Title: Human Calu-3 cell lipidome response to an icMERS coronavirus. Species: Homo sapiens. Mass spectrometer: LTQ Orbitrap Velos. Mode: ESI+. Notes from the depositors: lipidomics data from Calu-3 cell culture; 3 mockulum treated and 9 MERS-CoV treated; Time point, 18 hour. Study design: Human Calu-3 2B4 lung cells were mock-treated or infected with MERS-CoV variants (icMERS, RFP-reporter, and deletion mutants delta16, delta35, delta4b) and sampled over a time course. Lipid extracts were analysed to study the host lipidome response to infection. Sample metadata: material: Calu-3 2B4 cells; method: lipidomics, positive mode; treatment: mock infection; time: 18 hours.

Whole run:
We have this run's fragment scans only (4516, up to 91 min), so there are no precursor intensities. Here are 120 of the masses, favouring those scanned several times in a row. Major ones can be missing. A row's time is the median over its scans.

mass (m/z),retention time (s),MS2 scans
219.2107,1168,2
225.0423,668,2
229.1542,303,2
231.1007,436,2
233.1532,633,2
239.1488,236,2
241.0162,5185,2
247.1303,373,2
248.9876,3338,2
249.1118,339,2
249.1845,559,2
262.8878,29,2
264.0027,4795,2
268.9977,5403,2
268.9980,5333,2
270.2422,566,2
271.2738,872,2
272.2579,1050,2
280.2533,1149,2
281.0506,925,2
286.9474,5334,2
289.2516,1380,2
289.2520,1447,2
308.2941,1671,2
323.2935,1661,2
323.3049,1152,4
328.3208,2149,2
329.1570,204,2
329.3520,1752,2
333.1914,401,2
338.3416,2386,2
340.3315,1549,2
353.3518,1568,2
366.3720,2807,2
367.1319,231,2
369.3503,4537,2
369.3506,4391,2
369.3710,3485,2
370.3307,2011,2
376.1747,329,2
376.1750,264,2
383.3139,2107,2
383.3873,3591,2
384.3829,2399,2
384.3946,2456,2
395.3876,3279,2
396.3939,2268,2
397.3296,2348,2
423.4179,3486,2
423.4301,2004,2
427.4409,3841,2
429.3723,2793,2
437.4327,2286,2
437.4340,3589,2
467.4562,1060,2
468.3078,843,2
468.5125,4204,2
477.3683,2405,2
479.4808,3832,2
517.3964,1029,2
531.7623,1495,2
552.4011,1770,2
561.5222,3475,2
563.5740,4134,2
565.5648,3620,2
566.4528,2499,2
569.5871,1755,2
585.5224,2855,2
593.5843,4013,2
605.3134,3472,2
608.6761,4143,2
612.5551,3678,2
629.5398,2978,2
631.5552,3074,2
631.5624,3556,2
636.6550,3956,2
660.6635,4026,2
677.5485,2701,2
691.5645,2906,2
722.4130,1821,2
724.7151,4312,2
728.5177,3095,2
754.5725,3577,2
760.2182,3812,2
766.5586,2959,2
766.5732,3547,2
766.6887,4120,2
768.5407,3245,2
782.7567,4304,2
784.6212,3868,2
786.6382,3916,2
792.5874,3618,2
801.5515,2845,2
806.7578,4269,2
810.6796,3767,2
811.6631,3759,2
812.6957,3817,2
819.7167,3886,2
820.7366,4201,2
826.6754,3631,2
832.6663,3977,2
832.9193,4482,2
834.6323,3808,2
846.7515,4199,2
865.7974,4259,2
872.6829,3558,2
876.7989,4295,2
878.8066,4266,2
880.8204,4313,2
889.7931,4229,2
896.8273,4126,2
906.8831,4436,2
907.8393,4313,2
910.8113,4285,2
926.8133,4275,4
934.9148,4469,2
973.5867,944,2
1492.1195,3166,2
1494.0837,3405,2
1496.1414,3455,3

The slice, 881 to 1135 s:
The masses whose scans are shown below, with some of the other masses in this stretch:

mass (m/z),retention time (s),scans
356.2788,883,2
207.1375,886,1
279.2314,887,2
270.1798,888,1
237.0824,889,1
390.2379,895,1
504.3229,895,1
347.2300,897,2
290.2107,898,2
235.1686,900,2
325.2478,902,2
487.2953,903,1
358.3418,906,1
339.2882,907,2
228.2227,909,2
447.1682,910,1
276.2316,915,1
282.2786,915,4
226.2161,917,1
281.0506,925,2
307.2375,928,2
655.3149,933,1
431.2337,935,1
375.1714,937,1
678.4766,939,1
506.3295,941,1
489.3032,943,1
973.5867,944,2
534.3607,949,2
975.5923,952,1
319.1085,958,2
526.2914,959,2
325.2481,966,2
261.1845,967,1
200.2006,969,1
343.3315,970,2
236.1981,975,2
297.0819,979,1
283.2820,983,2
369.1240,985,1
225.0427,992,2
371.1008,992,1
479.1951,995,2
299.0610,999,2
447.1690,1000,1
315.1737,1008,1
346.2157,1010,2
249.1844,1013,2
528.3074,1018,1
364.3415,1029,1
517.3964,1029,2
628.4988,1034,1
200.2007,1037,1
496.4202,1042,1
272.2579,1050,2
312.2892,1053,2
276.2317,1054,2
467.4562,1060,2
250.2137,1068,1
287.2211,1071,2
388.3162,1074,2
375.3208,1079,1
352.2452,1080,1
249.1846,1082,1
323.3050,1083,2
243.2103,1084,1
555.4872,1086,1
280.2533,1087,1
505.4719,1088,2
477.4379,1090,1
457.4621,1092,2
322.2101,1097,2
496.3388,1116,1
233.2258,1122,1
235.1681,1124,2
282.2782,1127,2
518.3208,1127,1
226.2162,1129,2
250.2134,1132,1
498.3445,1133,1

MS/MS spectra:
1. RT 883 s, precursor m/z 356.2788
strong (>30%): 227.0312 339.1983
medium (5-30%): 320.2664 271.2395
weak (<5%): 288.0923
Composition C20H38NO4+; not identified further. A better scan would help confirm this. Much of the strong signal is not assigned to this ion.

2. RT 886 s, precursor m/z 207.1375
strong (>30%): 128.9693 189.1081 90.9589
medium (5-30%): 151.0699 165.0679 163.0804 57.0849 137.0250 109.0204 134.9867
Composition C13H19O2+; not identified further. A better scan would help confirm this. Much of the strong signal is not assigned to this ion.

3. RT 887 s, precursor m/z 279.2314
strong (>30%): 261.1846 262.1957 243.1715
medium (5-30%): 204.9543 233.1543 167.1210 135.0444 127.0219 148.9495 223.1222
Composition C18H31O2+; not identified further. A better scan would help confirm this. Much of the strong signal is not assigned to this ion.

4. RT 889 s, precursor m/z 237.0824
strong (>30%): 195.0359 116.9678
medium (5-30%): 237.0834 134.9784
Reads as inorganic or metal-containing ion.

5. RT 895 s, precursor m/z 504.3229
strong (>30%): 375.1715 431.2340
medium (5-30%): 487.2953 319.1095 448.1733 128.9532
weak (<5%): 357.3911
Tentative composition C29H47NO4P+.
Structure candidates for C29H43O4P [M+NH4]+, most likely first:
- CC(C)(C)c1cc2c(c(C(C)(C)C)c1)OP(=O)(O)Oc1c(cc(C(C)(C)C)cc1C(C)(C)C)C2: 0.47
- other: 0.53
Annotated peaks:
- 487.2953: C29H44O4P+ loss of NH3
- 431.2340: C25H36O4P+ loss of C4H11N
- 375.1715: C21H28O4P+
- 319.1095: C17H20O4P+

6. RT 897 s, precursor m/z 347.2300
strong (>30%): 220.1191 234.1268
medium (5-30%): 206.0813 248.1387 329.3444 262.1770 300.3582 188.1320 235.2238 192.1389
Tentative composition C18H32N2NaO3+. Another ion of the same compound would help confirm this.

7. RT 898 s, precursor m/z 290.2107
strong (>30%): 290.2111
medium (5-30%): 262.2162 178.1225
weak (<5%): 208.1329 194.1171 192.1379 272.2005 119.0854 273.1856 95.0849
Composition C18H28NO2+; not identified further.
Annotated peaks:
- 290.2111: precursor
- 273.1856: C18H25O2+ loss of NH3
- 272.2005: C18H26NO+ loss of H2O
- 262.2162: C17H28NO+ loss of CO
- 208.1329: C12H18NO2+ loss of C6H10
- 194.1171: C11H16NO2+ loss of C7H12
- 192.1379: C12H18NO+ loss of C6H10O
- 178.1225: C11H16NO+
- 119.0854: C9H11+
- 95.0849: C7H11+

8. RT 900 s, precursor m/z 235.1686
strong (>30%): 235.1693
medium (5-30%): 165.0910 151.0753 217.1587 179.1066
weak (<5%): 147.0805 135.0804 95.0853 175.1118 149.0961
Level 3: related to the [M+H]+ ion of Cashmeran, CC1C(C)(C)C2=C(C(=O)CCC2)C1(C)C, with +CO (+27.9949 Da). Likely C15H22O2, observed as [M+H]+. The formula is firmer than the structure.
Annotated peaks:
- 235.1693: precursor
- 217.1587: C15H21O+ loss of H2O
- 179.1066: C11H15O2+ loss of C4H8
- 175.1118: C12H15O+ loss of C3H8O
- 165.0910: C10H13O2+ loss of C5H10
- 151.0753: C9H11O2+ loss of C6H12
- 149.0961: C10H13O+ loss of C5H10O
- 147.0805: C10H11O+ loss of C5H12O
- 135.0804: C9H11O+
- 95.0853: C7H11+

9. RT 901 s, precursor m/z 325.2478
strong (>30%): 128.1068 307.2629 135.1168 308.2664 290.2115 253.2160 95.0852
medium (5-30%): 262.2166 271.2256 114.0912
Tentative composition C18H33N2O3+. A better scan would help confirm this.
Annotated peaks:
- 290.2115: C18H28NO2+ loss of H2O + NH3
- 271.2256: C16H31O3+ loss of C2H2N2
- 262.2166: C17H28NO+ loss of CH5NO2
- 253.2160: C16H29O2+ loss of C2H4N2O
- 135.1168: C10H15+
- 128.1068: C7H14NO+
- 114.0912: C6H12NO+
- 95.0852: C7H11+

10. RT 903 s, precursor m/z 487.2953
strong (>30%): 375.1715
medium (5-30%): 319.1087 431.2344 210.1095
[M+H]+ of C29H43O4P; best candidate, uncertain: CC(C)(C)c1cc2c(c(C(C)(C)C)c1)OP(=O)(O)Oc1c(cc(C(C)(C)C)cc1C(C)(C)C)C2.
Structure candidates for C29H43O4P [M+H]+, most likely first:
- CC(C)(C)c1cc2c(c(C(C)(C)C)c1)OP(=O)(O)Oc1c(cc(C(C)(C)C)cc1C(C)(C)C)C2: 0.52
- CC(C)(C)c1ccc2c(C(C)(C)C)c1Cc1c(C(C)(C)C)ccc(c1C(C)(C)C)OP(=O)(O)O2: 0.04
- COP1(=O)Oc2c(cc(C(C)(C)C)cc2C(C)(C)C)-c2cc(C(C)(C)C)cc(C(C)(C)C)c2O1: 0.04
- CC(C)(C)c1cc2c(c(C(C)(C)C)c1)Cc1c(cc(C(C)(C)C)cc1C(C)(C)C)OP(=O)(O)O2: 0.04
- other: 0.36
Annotated peaks:
- 431.2344: C25H36O4P+ loss of C4H8
- 375.1715: C21H28O4P+
- 319.1087: C17H20O4P+

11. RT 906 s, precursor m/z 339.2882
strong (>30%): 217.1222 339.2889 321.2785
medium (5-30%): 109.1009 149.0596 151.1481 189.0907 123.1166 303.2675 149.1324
Composition C21H39O3+; not identified further.

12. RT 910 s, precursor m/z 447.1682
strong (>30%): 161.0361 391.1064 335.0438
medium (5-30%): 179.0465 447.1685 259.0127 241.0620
Mass differences fit C4H8 to 391.1064. Formula candidates: C20H33O7P2+ 0.41; C25H29NaO4P+ 0.09.

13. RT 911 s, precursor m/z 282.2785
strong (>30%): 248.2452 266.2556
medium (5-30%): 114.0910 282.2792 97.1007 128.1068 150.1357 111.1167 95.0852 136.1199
Composition C18H36NO+; not identified further. Much of the strong signal is not assigned to this ion.

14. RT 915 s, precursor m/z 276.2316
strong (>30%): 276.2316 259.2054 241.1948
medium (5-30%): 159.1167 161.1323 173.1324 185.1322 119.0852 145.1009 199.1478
Composition C18H30NO+; not identified further.
Annotated peaks:
- 276.2316: precursor
- 259.2054: C18H27O+ loss of NH3
- 241.1948: C18H25+ loss of H2O + NH3
- 199.1478: C15H19+
- 173.1324: C13H17+
- 161.1323: C12H17+
- 159.1167: C12H15+
- 145.1009: C11H13+
- 119.0852: C9H11+

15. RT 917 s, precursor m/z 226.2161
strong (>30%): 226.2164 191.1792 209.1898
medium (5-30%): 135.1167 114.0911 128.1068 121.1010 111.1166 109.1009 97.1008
Composition C14H28NO+; not identified further.
Annotated peaks:
- 226.2164: precursor
- 209.1898: C14H25O+ loss of NH3
- 191.1792: C14H23+ loss of H2O + NH3
- 128.1068: C7H14NO+ loss of C7H14
- 121.1010: C9H13+
- 114.0911: C6H12NO+
- 111.1166: C8H15+
- 109.1009: C8H13+
- 97.1008: C7H13+

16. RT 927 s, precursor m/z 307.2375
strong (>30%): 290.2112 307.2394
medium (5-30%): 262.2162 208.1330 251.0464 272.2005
Composition C18H31N2O2+; not identified further.
Annotated peaks:
- 307.2394: precursor
- 290.2112: C18H28NO2+ loss of NH3
- 272.2005: C18H26NO+ loss of H2O + NH3
- 262.2162: C17H28NO+ loss of CH3NO
- 208.1330: C12H18NO2+ loss of C6H13N

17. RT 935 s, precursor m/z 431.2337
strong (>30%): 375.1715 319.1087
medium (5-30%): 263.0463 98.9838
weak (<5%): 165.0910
Mass differences fit C4H8 to 375.1715. Formula candidates: C25H36O4P+ 0.42.

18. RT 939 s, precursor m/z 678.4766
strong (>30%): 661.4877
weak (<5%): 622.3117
Composition C35H68NO11+; not identified further. A better scan would help confirm this. Much of the strong signal is not assigned to this ion.

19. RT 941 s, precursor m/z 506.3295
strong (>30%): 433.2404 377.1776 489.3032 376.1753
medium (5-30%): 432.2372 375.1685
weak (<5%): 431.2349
Mass differences fit NH3 to 489.3032.

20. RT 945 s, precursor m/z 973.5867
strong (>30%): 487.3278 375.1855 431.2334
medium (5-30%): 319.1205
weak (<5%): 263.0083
Tentative composition C58H87O8P2+. A better scan would help confirm this.

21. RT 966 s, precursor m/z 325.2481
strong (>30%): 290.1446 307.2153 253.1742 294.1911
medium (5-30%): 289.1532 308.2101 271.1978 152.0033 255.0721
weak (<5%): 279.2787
Tentative composition C18H33N2O3+. A better scan would help confirm this. Much of the strong signal is not assigned to this ion.

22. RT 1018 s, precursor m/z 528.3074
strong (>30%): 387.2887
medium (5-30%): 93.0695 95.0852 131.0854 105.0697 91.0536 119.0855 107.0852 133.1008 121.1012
Lipid: LPE 22:5 (C27H46NO7P, [M+H]+).
Annotated peaks:
- 387.2887: C25H39O3+
- 133.1008: C10H13+
- 131.0854: C10H11+
- 121.1012: C9H13+
- 119.0855: C9H11+
- 107.0852: C8H11+
- 105.0697: C8H9+
- 95.0852: C7H11+
- 93.0695: C7H9+
- 91.0536: C7H7+

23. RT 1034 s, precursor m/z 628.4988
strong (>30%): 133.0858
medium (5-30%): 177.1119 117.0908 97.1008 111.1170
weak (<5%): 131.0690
Likely formula C32H66O10 ([M+NH4]+, ion C32H70NO10+).
Structure candidates for C32H66O10 [M+NH4]+, most likely first:
- CCCCCCCCCCCCCCOCCOCCOCCOCCOCCOCCOCCOCCOCCO: 0.30
- other: 0.70
Annotated peaks:
- 177.1119: C8H17O4+
- 133.0858: C6H13O3+
- 117.0908: C6H13O2+
- 111.1170: C8H15+
- 97.1008: C7H13+

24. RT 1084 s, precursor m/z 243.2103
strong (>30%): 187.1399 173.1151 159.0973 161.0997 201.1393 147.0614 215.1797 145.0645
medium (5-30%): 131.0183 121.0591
Tentative composition C18H27+. Another ion of the same compound would help confirm this. Much of the strong signal is not assigned to this ion.

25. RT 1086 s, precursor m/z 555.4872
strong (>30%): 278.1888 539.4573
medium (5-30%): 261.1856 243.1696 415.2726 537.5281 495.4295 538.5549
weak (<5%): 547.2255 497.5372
Formula candidates: C36H63N2O2+ 0.65. Top candidate: [M+H]+ of C36H62N2O2. If C36H63N2O2+: assigned product ions: 539.4573 C35H59N2O2+, 495.4295 C33H55N2O+, 278.1888 C20H24N+, 261.1856 C17H25O2+.

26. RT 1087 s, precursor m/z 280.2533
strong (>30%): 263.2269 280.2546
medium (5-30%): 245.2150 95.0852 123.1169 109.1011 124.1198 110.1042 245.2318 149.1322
Mass differences fit NH3 to 263.2269.

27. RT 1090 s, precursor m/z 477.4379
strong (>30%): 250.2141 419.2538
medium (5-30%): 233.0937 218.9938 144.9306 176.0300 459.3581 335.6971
Tentative composition C28H58N2NaO2+. Another ion of the same compound would help confirm this.
Annotated peaks:
- 250.2141: C14H29NNaO+

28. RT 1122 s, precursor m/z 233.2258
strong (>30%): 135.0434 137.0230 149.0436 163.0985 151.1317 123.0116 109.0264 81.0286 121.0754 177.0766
Composition C17H29+; not identified further. A better scan would help confirm this. Much of the strong signal is not assigned to this ion.

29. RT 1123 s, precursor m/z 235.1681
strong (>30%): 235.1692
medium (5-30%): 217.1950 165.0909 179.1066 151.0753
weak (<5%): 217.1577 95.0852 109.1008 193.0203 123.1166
Likely formula C15H22O2 ([M+H]+, ion C15H23O2+).
Structure candidates for C15H22O2 [M+H]+, most likely first:
- Valerenic acid, CC(=CC1CCC(C)C2CCC(C)=C12)C(=O)O: 0.28
- other: 0.72
Annotated peaks:
- 235.1692: precursor
- 217.1577: C15H21O+ loss of H2O
- 179.1066: C11H15O2+ loss of C4H8
- 165.0909: C10H13O2+ loss of C5H10
- 151.0753: C9H11O2+ loss of C6H12
- 123.1166: C9H15+
- 109.1008: C8H13+
- 95.0852: C7H11+

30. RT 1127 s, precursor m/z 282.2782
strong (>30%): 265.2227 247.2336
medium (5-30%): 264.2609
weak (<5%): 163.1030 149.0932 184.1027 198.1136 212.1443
Tentative composition C18H36NO+. Much of the strong signal is not assigned to this ion.

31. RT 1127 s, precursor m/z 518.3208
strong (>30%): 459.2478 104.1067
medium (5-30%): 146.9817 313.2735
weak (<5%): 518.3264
Likely the lipid LPC 16:0 (C24H50NO7P, [M+Na]+).
Annotated peaks:
- 518.3264: precursor
- 459.2478: C21H41NaO7P+ loss of C3H9N
- 313.2735: C19H37O3+
- 146.9817: C2H5NaO4P+
- 104.1067: C5H14NO+

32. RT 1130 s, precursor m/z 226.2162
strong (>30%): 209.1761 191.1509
Tentative composition C14H28NO+.

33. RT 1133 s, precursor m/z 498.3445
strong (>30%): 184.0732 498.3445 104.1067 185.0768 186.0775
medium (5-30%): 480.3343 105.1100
Tentative composition C24H51NO7P+. The selected precursor is its M+2 isotope peak.

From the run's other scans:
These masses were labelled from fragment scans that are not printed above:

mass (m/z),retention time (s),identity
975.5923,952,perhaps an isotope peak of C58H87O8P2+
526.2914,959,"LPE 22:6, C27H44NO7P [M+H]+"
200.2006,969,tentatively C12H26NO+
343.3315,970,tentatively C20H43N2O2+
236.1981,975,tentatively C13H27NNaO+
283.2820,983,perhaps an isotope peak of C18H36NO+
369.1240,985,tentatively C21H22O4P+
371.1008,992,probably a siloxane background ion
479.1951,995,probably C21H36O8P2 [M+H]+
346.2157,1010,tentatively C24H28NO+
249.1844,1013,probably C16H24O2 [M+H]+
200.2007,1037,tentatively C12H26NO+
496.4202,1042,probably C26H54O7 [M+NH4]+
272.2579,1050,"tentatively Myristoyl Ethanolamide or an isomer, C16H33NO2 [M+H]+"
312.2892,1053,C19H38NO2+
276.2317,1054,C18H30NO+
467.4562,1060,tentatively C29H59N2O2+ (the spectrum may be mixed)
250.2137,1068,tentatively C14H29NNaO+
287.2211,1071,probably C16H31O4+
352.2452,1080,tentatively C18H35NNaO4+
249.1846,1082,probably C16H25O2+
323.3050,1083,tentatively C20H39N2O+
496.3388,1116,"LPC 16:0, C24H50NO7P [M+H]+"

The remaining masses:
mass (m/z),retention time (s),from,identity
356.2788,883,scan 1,probably C20H38NO4+ (the spectrum may be mixed)
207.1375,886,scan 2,probably C13H19O2+ (the spectrum may be mixed)
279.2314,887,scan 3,probably C18H31O2+ (the spectrum may be mixed)
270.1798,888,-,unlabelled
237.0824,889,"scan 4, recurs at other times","probably an inorganic or metal-containing ion (perhaps background, or a peak's tail)"
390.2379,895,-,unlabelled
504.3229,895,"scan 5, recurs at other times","tentatively C29H47NO4P+ (perhaps background, or a peak's tail)"
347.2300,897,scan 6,tentatively C18H32N2NaO3+
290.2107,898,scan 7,C18H28NO2+
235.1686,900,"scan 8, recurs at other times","probably C15H22O2 [M+H]+ (perhaps background, or a peak's tail)"
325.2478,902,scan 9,tentatively C18H33N2O3+
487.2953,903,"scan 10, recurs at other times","tentatively CC(C)(C)c1cc2c(c(C(C)(C)C)c1)OP(=O)(O)Oc1c(cc(C(C)(C)C)cc1C(C)(C)C)C2, C29H43O4P [M+H]+, usually a lab contaminant (perhaps background, or a peak's tail)"
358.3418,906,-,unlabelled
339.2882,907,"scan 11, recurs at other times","probably C21H39O3+ (perhaps background, or a peak's tail)"
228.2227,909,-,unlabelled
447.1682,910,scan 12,unlabelled
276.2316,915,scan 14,C18H30NO+
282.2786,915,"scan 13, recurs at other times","probably C18H36NO+ (the spectrum may be mixed) (perhaps background, or a peak's tail)"
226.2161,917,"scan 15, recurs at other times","C14H28NO+ (perhaps background, or a peak's tail)"
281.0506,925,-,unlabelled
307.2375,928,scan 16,C18H31N2O2+
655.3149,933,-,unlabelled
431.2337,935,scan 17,unlabelled
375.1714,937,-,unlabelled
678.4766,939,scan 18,probably C35H68NO11+ (the spectrum may be mixed)
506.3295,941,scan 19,unlabelled
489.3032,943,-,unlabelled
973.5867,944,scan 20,tentatively C58H87O8P2+
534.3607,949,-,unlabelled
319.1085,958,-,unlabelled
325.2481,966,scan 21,tentatively C18H33N2O3+ (the spectrum may be mixed)
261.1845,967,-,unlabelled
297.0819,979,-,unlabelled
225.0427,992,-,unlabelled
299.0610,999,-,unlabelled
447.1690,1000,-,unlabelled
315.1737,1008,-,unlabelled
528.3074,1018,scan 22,"LPE 22:5, C27H46NO7P [M+H]+"
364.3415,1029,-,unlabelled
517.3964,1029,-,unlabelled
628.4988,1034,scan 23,probably C32H66O10 [M+NH4]+
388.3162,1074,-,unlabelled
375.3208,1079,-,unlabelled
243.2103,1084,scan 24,tentatively C18H27+ (the spectrum may be mixed)
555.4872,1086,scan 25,unlabelled
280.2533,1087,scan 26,unlabelled
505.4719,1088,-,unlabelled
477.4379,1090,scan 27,tentatively C28H58N2NaO2+
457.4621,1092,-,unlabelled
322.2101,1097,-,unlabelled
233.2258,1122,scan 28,probably C17H29+ (the spectrum may be mixed)
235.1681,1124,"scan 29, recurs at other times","probably C15H22O2 [M+H]+ (perhaps background, or a peak's tail)"
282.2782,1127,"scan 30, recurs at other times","tentatively C18H36NO+ (the spectrum may be mixed) (perhaps background, or a peak's tail)"
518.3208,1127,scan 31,"likely LPC 16:0, C24H50NO7P [M+Na]+"
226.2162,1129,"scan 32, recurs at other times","tentatively C14H28NO+ (perhaps background, or a peak's tail)"
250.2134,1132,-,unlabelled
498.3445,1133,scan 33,perhaps an isotope peak of C24H51NO7P+